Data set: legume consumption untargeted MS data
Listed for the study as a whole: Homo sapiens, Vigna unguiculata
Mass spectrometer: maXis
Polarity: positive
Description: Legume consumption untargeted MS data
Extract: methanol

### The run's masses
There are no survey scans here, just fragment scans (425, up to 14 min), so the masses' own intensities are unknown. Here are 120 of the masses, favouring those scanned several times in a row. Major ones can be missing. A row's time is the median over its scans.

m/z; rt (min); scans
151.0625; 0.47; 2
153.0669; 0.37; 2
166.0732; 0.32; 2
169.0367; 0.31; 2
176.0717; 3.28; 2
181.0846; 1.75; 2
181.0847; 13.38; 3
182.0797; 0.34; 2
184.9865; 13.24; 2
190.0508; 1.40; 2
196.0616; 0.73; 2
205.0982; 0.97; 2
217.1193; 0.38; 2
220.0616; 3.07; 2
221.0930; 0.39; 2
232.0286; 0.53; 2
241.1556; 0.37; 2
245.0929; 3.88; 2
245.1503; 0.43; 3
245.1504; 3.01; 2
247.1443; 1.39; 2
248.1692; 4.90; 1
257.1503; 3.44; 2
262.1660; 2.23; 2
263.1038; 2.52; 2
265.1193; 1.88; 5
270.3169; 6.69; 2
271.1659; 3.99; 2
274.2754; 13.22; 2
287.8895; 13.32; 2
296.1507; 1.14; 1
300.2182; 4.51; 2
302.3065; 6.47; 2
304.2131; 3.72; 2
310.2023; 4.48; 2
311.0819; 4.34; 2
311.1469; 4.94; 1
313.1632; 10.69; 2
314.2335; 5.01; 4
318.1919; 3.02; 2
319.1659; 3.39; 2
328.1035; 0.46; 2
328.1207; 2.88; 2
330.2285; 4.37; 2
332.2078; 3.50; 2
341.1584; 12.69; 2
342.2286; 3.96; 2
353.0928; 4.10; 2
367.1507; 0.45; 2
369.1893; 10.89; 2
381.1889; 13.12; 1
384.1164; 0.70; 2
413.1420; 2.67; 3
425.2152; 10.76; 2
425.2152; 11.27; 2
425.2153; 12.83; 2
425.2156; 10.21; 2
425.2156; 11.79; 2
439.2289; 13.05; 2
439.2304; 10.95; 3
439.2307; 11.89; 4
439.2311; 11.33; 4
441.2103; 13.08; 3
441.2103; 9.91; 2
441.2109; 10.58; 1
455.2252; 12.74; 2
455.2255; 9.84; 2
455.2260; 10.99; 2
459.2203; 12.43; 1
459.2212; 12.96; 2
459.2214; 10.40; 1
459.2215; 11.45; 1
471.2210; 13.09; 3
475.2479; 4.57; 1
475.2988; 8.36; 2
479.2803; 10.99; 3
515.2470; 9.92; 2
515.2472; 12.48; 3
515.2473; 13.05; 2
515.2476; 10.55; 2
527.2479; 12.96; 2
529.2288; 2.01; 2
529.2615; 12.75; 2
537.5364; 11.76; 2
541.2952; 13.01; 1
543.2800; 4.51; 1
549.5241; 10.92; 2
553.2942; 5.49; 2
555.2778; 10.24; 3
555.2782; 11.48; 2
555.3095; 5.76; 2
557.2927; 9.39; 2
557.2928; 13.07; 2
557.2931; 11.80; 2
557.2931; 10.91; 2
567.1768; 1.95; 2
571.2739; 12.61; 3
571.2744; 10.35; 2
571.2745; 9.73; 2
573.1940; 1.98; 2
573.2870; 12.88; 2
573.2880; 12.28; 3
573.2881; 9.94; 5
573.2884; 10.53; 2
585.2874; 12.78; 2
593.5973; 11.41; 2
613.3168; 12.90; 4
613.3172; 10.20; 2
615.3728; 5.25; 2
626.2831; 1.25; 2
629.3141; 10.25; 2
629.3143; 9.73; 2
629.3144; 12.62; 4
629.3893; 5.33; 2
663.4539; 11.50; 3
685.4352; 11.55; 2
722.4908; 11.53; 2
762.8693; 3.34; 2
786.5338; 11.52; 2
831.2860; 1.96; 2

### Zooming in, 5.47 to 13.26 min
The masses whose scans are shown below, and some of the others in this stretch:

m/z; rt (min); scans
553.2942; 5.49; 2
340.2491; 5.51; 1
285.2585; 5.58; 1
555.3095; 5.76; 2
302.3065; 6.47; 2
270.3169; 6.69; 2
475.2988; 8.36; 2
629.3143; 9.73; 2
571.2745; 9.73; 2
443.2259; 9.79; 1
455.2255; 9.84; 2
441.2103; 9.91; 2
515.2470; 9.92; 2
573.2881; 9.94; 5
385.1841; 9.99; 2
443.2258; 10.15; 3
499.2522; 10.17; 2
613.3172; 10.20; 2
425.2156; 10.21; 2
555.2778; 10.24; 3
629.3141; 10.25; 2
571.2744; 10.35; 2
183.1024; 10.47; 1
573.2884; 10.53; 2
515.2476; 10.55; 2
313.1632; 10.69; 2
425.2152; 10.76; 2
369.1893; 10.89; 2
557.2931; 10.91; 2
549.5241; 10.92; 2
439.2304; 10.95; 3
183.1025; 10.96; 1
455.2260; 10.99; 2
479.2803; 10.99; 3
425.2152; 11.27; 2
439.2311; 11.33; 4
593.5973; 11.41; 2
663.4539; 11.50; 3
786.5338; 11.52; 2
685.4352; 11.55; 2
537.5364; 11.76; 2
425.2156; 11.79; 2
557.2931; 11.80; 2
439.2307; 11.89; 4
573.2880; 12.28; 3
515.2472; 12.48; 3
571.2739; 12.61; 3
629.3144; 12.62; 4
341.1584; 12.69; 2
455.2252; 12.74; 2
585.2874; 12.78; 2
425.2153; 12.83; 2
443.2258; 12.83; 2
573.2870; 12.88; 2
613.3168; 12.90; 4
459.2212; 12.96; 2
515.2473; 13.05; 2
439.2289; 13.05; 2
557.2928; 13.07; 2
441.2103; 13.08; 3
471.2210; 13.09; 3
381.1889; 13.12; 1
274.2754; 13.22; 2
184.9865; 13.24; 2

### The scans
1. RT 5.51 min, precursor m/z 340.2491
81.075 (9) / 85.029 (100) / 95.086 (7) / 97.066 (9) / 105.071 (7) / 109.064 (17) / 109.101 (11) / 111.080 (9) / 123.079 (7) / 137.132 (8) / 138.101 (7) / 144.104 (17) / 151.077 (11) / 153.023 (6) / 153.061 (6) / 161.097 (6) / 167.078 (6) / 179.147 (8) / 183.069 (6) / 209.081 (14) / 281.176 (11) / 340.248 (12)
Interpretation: Lipid: CAR 12:2 (C19H33NO4, [M+H]+). The chain is known only by its carbons and double bonds.
Assigned peaks:
  340.248 = precursor
  281.176 = C16H25O4+
  161.097 = C11H13O+
  151.077 = C9H11O2+
  144.104 = C7H14NO2+
  111.080 = C7H11O+
  109.101 = C8H13+
  105.071 = C8H9+
  97.066 = C6H9O+
  95.086 = C7H11+
  85.029 = C4H5O2+

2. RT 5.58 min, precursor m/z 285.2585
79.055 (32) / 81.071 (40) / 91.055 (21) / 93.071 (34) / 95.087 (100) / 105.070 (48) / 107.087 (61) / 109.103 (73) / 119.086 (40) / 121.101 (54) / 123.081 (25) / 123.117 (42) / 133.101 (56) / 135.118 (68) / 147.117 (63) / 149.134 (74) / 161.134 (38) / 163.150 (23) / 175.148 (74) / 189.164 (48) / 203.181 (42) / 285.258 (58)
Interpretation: Composition C21H33+; not identified further. (p = 1.00). Class: Steroids and steroid derivatives.
Assigned peaks:
  285.258 = precursor
  203.181 = C15H23+
  189.164 = C14H21+
  175.148 = C13H19+
  163.150 = C12H19+
  161.134 = C12H17+
  149.134 = C11H17+
  147.117 = C11H15+
  135.118 = C10H15+
  133.101 = C10H13+
  123.117 = C9H15+
  121.101 = C9H13+
  119.086 = C9H11+
  109.103 = C8H13+
  107.087 = C8H11+
  105.070 = C8H9+
  95.087 = C7H11+
  93.071 = C7H9+
  91.055 = C7H7+
  81.071 = C6H9+
  79.055 = C6H7+
Candidates, with the chance of each:
  pregnanediol, CC(O)C1CCC2C3CCC4CC(O)CCC4(C)C3CCC12C as [M+H-2H2O]+: 0.45
  5alpha-pregnene-3beta-ol, C=CC1CCC2C3CCC4CC(O)CCC4(C)C3CCC12C as [M+H-H2O]+: 0.04
  none of these: 0.51

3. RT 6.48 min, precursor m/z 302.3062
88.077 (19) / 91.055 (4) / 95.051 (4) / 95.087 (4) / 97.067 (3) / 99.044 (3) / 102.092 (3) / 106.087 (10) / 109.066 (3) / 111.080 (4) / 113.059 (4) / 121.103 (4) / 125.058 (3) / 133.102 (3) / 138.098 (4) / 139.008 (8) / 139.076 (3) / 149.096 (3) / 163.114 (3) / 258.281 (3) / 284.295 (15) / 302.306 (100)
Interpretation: Composition C18H40NO2+; not identified further. (p = 0.99). Class: Fatty Acyls.
Assigned peaks:
  302.306 = precursor
  284.295 = C18H38NO+
  258.281 = C16H36NO+
  121.103 = C9H13+
  97.067 = C6H9O+
  95.087 = C7H11+

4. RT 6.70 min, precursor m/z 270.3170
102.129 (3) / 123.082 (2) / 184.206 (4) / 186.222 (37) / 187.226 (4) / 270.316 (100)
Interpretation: Composition C18H40N+; not identified further. (p = 1.00). Class: Organonitrogen compounds.
Assigned peaks:
  270.316 = precursor
  186.222 = C12H28N+
  184.206 = C12H26N+
  102.129 = C6H16N+

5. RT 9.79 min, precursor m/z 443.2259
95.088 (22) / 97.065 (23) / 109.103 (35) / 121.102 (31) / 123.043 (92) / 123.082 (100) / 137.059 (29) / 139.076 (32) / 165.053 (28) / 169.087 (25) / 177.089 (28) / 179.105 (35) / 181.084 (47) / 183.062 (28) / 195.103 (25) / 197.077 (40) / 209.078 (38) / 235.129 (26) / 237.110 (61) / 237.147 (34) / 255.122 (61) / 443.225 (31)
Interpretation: Likely formula C20H36O9 ([M+Na]+, ion C20H36NaO9+). (p = 0.71).
Assigned peaks:
  443.225 = precursor
  237.147 = C12H22NaO3+
  181.084 = C8H14NaO3+
  179.105 = C9H16NaO2+
  177.089 = C9H14NaO2+
  169.087 = C9H13O3+
  165.053 = C7H10NaO3+
  139.076 = C8H11O2+
  121.102 = C9H13+
  109.103 = C8H13+
  97.065 = C6H9O+

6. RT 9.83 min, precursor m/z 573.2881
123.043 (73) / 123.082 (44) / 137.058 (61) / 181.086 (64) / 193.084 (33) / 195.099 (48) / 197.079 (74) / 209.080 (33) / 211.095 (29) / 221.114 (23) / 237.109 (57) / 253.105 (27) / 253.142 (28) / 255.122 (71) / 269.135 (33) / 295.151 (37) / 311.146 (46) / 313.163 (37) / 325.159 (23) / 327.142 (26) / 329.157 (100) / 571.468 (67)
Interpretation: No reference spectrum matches. No confident formula.

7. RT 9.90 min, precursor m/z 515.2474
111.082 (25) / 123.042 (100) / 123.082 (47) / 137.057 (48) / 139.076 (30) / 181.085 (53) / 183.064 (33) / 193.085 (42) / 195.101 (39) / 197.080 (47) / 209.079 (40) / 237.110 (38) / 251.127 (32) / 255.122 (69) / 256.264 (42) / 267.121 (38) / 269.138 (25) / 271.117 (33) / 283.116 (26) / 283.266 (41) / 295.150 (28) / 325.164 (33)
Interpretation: Ion formula probably C21H35N6O9+. This spectrum alone may not be enough to confirm it. (p = 0.70).
Assigned peaks:
  295.150 = C11H23N2O7+
  193.085 = C7H9N6O+
  181.085 = C6H9N6O+
  139.076 = C8H11O2+
  111.082 = C7H11O+

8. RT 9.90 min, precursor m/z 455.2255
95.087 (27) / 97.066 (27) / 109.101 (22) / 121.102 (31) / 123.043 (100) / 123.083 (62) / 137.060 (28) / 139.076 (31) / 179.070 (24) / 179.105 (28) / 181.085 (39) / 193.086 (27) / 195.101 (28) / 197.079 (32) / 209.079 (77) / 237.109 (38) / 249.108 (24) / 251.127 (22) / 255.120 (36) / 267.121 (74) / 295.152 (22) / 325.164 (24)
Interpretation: Ion formula probably C21H36NaO9+. This spectrum alone may not be enough to confirm it. (p = 0.59).
Assigned peaks:
  325.164 = C15H26NaO6+
  295.152 = C14H24NaO5+
  267.121 = C12H20NaO5+
  251.127 = C12H20NaO4+
  181.085 = C8H14NaO3+
  179.105 = C9H16NaO2+
  139.076 = C8H11O2+
  121.102 = C9H13+
  109.101 = C8H13+
  97.066 = C6H9O+
  95.087 = C7H11+

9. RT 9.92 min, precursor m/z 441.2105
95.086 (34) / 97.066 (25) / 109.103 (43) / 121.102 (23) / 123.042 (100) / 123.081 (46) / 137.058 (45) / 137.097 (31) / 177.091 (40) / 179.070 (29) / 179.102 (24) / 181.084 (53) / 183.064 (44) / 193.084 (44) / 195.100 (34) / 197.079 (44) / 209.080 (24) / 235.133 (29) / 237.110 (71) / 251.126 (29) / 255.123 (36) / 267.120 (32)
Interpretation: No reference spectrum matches. No confident formula. Low-mass fragments fit 109.103 C8H13+, 95.086 C7H11+.

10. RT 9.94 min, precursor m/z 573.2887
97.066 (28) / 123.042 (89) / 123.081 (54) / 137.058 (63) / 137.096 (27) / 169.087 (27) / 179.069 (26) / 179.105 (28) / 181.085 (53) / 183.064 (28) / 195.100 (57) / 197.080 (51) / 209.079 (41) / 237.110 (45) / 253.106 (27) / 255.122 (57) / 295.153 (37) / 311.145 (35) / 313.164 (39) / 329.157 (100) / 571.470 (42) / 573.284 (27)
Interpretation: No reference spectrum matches. Candidate ion formulas, none certain: C26H46NaO12+ 0.10.

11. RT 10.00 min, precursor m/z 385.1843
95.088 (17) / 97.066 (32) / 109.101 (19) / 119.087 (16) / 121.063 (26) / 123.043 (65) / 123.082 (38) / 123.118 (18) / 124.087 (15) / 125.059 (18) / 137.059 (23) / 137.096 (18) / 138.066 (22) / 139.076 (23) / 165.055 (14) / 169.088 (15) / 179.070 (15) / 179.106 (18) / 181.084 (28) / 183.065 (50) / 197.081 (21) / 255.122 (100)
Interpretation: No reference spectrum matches. Candidate ion formulas, none certain: C17H30NaO8+ 0.14. Low-mass fragments fit 123.118 C9H15+, 119.087 C9H11+, 95.088 C7H11+.

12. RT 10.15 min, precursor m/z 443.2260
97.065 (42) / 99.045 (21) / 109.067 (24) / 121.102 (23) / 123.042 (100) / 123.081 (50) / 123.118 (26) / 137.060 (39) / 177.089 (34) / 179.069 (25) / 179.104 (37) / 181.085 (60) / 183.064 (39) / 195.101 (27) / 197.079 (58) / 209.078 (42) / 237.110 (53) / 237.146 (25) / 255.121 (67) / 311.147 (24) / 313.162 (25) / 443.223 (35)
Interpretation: Likely formula C20H36O9 ([M+Na]+, ion C20H36NaO9+). (p = 0.71).
Assigned peaks:
  313.162 = C14H26NaO6+
  311.147 = C14H24NaO6+
  183.064 = C7H12NaO4+
  181.085 = C8H14NaO3+
  179.104 = C9H16NaO2+
  179.069 = C8H12NaO3+
  177.089 = C9H14NaO2+
  123.118 = C9H15+
  121.102 = C9H13+
  109.067 = C7H9O+
  99.045 = C5H7O2+
  97.065 = C6H9O+

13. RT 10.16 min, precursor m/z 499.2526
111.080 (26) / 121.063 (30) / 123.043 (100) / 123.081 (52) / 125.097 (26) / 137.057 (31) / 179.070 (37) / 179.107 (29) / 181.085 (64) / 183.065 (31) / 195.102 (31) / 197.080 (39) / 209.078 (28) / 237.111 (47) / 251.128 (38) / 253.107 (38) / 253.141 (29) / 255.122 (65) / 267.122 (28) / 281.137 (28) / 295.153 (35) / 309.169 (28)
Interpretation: Ion formula probably C23H40NaO10+. (p = 0.56).
Assigned peaks:
  295.153 = C14H24NaO5+
  281.137 = C13H22NaO5+
  267.122 = C12H20NaO5+
  253.141 = C12H22NaO4+
  181.085 = C8H14NaO3+
  179.070 = C8H12NaO3+
  125.097 = C8H13O+
  121.063 = C6H10NaO+
  111.080 = C7H11O+

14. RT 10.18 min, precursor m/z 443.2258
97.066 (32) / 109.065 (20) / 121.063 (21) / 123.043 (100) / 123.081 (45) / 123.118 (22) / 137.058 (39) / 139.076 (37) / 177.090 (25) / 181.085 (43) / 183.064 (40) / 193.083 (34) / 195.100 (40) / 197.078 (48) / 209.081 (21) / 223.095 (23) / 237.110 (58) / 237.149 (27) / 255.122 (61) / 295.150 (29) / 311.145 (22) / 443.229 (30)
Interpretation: Ion formula probably C20H36NaO9+. A better scan would help confirm this. (p = 0.72).
Assigned peaks:
  443.229 = precursor
  223.095 = C10H16NaO4+
  183.064 = C7H12NaO4+
  181.085 = C8H14NaO3+
  177.090 = C9H14NaO2+
  139.076 = C8H11O2+
  123.118 = C9H15+
  121.063 = C6H10NaO+
  109.065 = C7H9O+
  97.066 = C6H9O+

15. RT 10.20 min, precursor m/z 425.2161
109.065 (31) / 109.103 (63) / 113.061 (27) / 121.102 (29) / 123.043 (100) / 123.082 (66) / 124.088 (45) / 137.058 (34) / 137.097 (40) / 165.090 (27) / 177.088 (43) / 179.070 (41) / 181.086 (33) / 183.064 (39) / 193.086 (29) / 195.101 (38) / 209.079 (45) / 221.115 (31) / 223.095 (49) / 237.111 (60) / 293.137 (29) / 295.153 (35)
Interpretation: Likely formula C20H34O8 ([M+Na]+, ion C20H34NaO8+). A better scan would help confirm this. (p = 0.82).
Assigned peaks:
  295.153 = C14H24NaO5+
  293.137 = C14H22NaO5+
  223.095 = C10H16NaO4+
  221.115 = C11H18NaO3+
  183.064 = C7H12NaO4+
  179.070 = C8H12NaO3+
  177.088 = C9H14NaO2+
  165.090 = C8H14NaO2+
  137.097 = C9H13O+
  121.102 = C9H13+
  113.061 = C6H9O2+
  109.103 = C8H13+

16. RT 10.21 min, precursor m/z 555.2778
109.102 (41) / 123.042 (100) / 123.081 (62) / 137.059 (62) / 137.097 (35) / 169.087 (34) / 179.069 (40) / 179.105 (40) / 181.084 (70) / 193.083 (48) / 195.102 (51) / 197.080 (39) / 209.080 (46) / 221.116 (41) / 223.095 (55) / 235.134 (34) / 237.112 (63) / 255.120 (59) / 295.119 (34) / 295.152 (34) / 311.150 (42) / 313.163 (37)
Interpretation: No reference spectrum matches. No confident formula. Low-mass fragments fit 109.102 C8H13+.

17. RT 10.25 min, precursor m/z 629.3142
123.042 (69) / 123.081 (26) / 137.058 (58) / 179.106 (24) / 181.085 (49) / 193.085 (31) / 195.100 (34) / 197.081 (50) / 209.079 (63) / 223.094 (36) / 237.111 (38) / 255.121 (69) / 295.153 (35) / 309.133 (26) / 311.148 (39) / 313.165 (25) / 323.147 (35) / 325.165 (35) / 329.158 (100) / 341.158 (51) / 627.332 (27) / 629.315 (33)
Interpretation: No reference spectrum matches. Candidate ion formulas, none certain: C29H50NaO13+ 0.09.

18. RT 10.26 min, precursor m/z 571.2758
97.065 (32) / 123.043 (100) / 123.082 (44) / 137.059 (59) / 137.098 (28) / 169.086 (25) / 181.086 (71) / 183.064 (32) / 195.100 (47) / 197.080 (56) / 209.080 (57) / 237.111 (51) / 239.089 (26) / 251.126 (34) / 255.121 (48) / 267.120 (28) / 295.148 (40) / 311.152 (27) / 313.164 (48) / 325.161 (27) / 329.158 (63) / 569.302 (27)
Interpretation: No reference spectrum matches. No confident formula. Low-mass fragments fit 137.098 C9H13O+.

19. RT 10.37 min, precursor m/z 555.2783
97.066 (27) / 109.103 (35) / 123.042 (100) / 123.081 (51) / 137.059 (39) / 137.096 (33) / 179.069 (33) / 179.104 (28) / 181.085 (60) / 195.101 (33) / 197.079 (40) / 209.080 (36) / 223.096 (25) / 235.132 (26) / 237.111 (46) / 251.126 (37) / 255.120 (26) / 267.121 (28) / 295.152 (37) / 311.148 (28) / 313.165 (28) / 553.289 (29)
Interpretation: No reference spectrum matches. Candidate ion formulas, none certain: C26H44NaO11+ 0.12. Low-mass fragments fit 109.103 C8H13+, 97.066 C6H9O+.

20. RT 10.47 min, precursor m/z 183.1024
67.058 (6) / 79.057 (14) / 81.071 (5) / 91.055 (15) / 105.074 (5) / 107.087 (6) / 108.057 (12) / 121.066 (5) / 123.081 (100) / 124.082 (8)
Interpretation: Composition C10H15O3+; not identified further. (p = 0.99).
Assigned peaks:
  121.066 = C8H9O+
  107.087 = C8H11+
  91.055 = C7H7+
  81.071 = C6H9+

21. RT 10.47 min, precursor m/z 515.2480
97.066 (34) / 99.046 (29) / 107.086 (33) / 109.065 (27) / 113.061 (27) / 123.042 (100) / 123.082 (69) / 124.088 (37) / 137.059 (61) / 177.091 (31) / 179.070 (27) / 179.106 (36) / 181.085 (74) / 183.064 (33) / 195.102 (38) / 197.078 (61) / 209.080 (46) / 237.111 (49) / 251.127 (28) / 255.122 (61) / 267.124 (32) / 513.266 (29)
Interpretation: Ion formula probably C21H35N6O9+. This spectrum alone may not be enough to confirm it. (p = 0.71).
Assigned peaks:
  177.091 = C7H9N6+
  124.088 = C6H10N3+
  113.061 = C6H9O2+
  109.065 = C7H9O+
  107.086 = C8H11+
  99.046 = C5H7O2+
  97.066 = C6H9O+

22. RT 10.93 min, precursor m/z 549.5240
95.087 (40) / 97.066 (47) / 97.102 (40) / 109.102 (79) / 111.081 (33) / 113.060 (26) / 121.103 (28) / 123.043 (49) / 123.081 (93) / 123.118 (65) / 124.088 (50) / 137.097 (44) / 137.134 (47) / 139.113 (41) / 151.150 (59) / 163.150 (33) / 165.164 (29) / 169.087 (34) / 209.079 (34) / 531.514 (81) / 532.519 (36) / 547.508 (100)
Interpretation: The ion is best explained as C36H69O3+.
Assigned peaks:
  531.514 = C36H67O2+
  169.087 = C9H13O3+
  165.164 = C12H21+
  163.150 = C12H19+
  151.150 = C11H19+
  139.113 = C9H15O+
  137.134 = C10H17+
  137.097 = C9H13O+
  123.118 = C9H15+
  121.103 = C9H13+
  113.060 = C6H9O2+
  111.081 = C7H11O+
  109.102 = C8H13+
  97.102 = C7H13+
  97.066 = C6H9O+
  95.087 = C7H11+

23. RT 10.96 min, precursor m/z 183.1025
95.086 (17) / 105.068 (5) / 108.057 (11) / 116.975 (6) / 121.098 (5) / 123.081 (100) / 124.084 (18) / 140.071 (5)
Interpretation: Composition C10H15O3+; not identified further. (p = 0.99).
Assigned peaks:
  95.086 = C7H11+

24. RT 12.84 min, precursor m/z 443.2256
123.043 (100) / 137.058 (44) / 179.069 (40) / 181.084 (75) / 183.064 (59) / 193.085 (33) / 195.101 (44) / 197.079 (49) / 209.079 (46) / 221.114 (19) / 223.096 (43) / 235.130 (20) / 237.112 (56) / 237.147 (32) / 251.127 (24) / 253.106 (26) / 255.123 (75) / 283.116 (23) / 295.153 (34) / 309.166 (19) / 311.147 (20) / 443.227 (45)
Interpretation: Composition C20H36NaO9+; not identified further. Another ion of the same compound would help confirm this. (p = 0.92).
Assigned peaks:
  443.227 = precursor
  311.147 = C14H24NaO6+
  295.153 = C14H24NaO5+
  283.116 = C12H20NaO6+
  253.106 = C11H18NaO5+
  251.127 = C12H20NaO4+
  237.147 = C12H22NaO3+
  235.130 = C12H20NaO3+
  223.096 = C10H16NaO4+
  193.085 = C9H14NaO3+
  183.064 = C7H12NaO4+
  181.084 = C8H14NaO3+
  179.069 = C8H12NaO3+

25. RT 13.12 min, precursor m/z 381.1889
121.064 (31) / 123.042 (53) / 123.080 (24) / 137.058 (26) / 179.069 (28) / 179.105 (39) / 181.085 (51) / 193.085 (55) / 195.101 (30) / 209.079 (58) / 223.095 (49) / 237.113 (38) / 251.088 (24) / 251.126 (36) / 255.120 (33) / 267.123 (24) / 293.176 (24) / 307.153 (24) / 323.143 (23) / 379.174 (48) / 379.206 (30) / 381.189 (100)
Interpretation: Likely formula C18H30O7 ([M+Na]+, ion C18H30NaO7+). (p = 0.91).
Assigned peaks:
  381.189 = precursor
  307.153 = C15H24NaO5+
  251.126 = C12H20NaO4+
  223.095 = C10H16NaO4+
  193.085 = C9H14NaO3+
  181.085 = C8H14NaO3+
  179.105 = C9H16NaO2+
  179.069 = C8H12NaO3+
  121.064 = C6H10NaO+

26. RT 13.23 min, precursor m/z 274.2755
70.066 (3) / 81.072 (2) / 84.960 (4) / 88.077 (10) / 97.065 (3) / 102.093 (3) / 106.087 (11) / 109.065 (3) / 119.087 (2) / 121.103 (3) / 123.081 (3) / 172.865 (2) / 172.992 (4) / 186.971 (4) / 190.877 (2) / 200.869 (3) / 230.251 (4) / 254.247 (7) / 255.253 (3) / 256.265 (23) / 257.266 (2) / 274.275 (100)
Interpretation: Composition C16H36NO2+; not identified further. (p = 0.97).
Assigned peaks:
  274.275 = precursor
  256.265 = C16H34NO+
  230.251 = C14H32NO+
  121.103 = C9H13+
  106.087 = C4H12NO2+
  102.093 = C5H12NO+
  97.065 = C6H9O+
  88.077 = C4H10NO+
  81.072 = C6H9+
  70.066 = C4H8N+
Candidates, with the chance of each:
  Lauryldiethanolamine, CCCCCCCCCCCCN(CCO)CCO as [M+H]+: 0.38
  Palmitic acid, CCCCCCCCCCCCCCCC(=O)O as [M+NH4]+: 0.11
  none of these: 0.51

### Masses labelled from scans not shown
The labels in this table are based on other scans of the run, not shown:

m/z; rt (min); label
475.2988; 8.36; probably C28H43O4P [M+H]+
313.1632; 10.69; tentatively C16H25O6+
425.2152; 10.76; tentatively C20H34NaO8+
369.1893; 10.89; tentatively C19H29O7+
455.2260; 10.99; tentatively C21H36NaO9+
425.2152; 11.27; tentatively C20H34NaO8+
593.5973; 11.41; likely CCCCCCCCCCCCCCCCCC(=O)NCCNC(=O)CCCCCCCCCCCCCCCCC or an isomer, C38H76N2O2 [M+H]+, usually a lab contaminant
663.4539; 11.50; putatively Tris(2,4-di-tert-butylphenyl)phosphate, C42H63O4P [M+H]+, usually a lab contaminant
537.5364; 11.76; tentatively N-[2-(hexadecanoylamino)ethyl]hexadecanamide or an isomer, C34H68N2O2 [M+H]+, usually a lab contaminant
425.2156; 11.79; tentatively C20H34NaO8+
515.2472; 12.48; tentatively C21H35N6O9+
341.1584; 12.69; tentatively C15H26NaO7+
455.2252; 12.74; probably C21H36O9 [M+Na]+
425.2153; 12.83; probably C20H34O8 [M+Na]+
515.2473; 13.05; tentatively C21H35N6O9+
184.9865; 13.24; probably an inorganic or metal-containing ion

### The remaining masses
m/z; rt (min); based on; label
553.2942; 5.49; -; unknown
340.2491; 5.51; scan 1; CAR 12:2, C19H33NO4 [M+H]+
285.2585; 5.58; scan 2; C21H33+
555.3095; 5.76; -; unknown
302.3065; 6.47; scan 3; C18H40NO2+
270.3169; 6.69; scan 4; C18H40N+
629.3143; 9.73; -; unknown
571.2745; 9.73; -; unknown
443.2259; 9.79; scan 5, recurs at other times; probably C20H36O9 [M+Na]+ (perhaps background, or a peak's tail)
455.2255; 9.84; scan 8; tentatively C21H36NaO9+
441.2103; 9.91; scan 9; unknown
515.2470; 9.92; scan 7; tentatively C21H35N6O9+
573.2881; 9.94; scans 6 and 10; unknown
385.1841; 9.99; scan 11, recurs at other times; unknown (perhaps background, or a peak's tail)
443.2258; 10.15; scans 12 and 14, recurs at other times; probably C20H36O9 [M+Na]+ (perhaps background, or a peak's tail)
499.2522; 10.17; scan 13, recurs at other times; tentatively C23H40NaO10+ (perhaps background, or a peak's tail)
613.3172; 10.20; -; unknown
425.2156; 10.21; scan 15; probably C20H34O8 [M+Na]+
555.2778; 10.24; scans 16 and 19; unknown
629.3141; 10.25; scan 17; unknown
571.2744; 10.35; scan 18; unknown
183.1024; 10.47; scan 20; C10H15O3+
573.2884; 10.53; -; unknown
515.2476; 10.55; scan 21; tentatively C21H35N6O9+
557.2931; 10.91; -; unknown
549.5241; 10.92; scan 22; C36H69O3+
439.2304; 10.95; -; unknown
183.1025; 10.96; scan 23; C10H15O3+
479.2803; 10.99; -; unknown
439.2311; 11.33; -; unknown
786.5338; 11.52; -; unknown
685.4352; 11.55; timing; probably [M+Na]+ of the molecule that gives 663.4539 (putatively Tris(2,4-di-tert-butylphenyl)phosphate), usually a lab contaminant
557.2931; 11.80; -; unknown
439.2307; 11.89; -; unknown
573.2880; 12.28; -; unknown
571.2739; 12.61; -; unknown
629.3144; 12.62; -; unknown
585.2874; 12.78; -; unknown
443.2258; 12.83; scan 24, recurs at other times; probably C20H36NaO9+ (perhaps background, or a peak's tail)
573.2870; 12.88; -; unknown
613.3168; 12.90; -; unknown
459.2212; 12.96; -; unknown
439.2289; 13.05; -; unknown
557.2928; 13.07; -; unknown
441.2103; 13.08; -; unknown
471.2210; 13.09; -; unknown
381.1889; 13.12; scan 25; probably C18H30O7 [M+Na]+
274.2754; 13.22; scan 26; C16H36NO2+

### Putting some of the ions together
- At 11.50 min, 2 masses probably come from one molecule, putatively Tris(2,4-di-tert-butylphenyl)phosphate (C42H63O4P), usually a lab contaminant: 663.4539 [M+H]+ and 685.4352 [M+Na]+.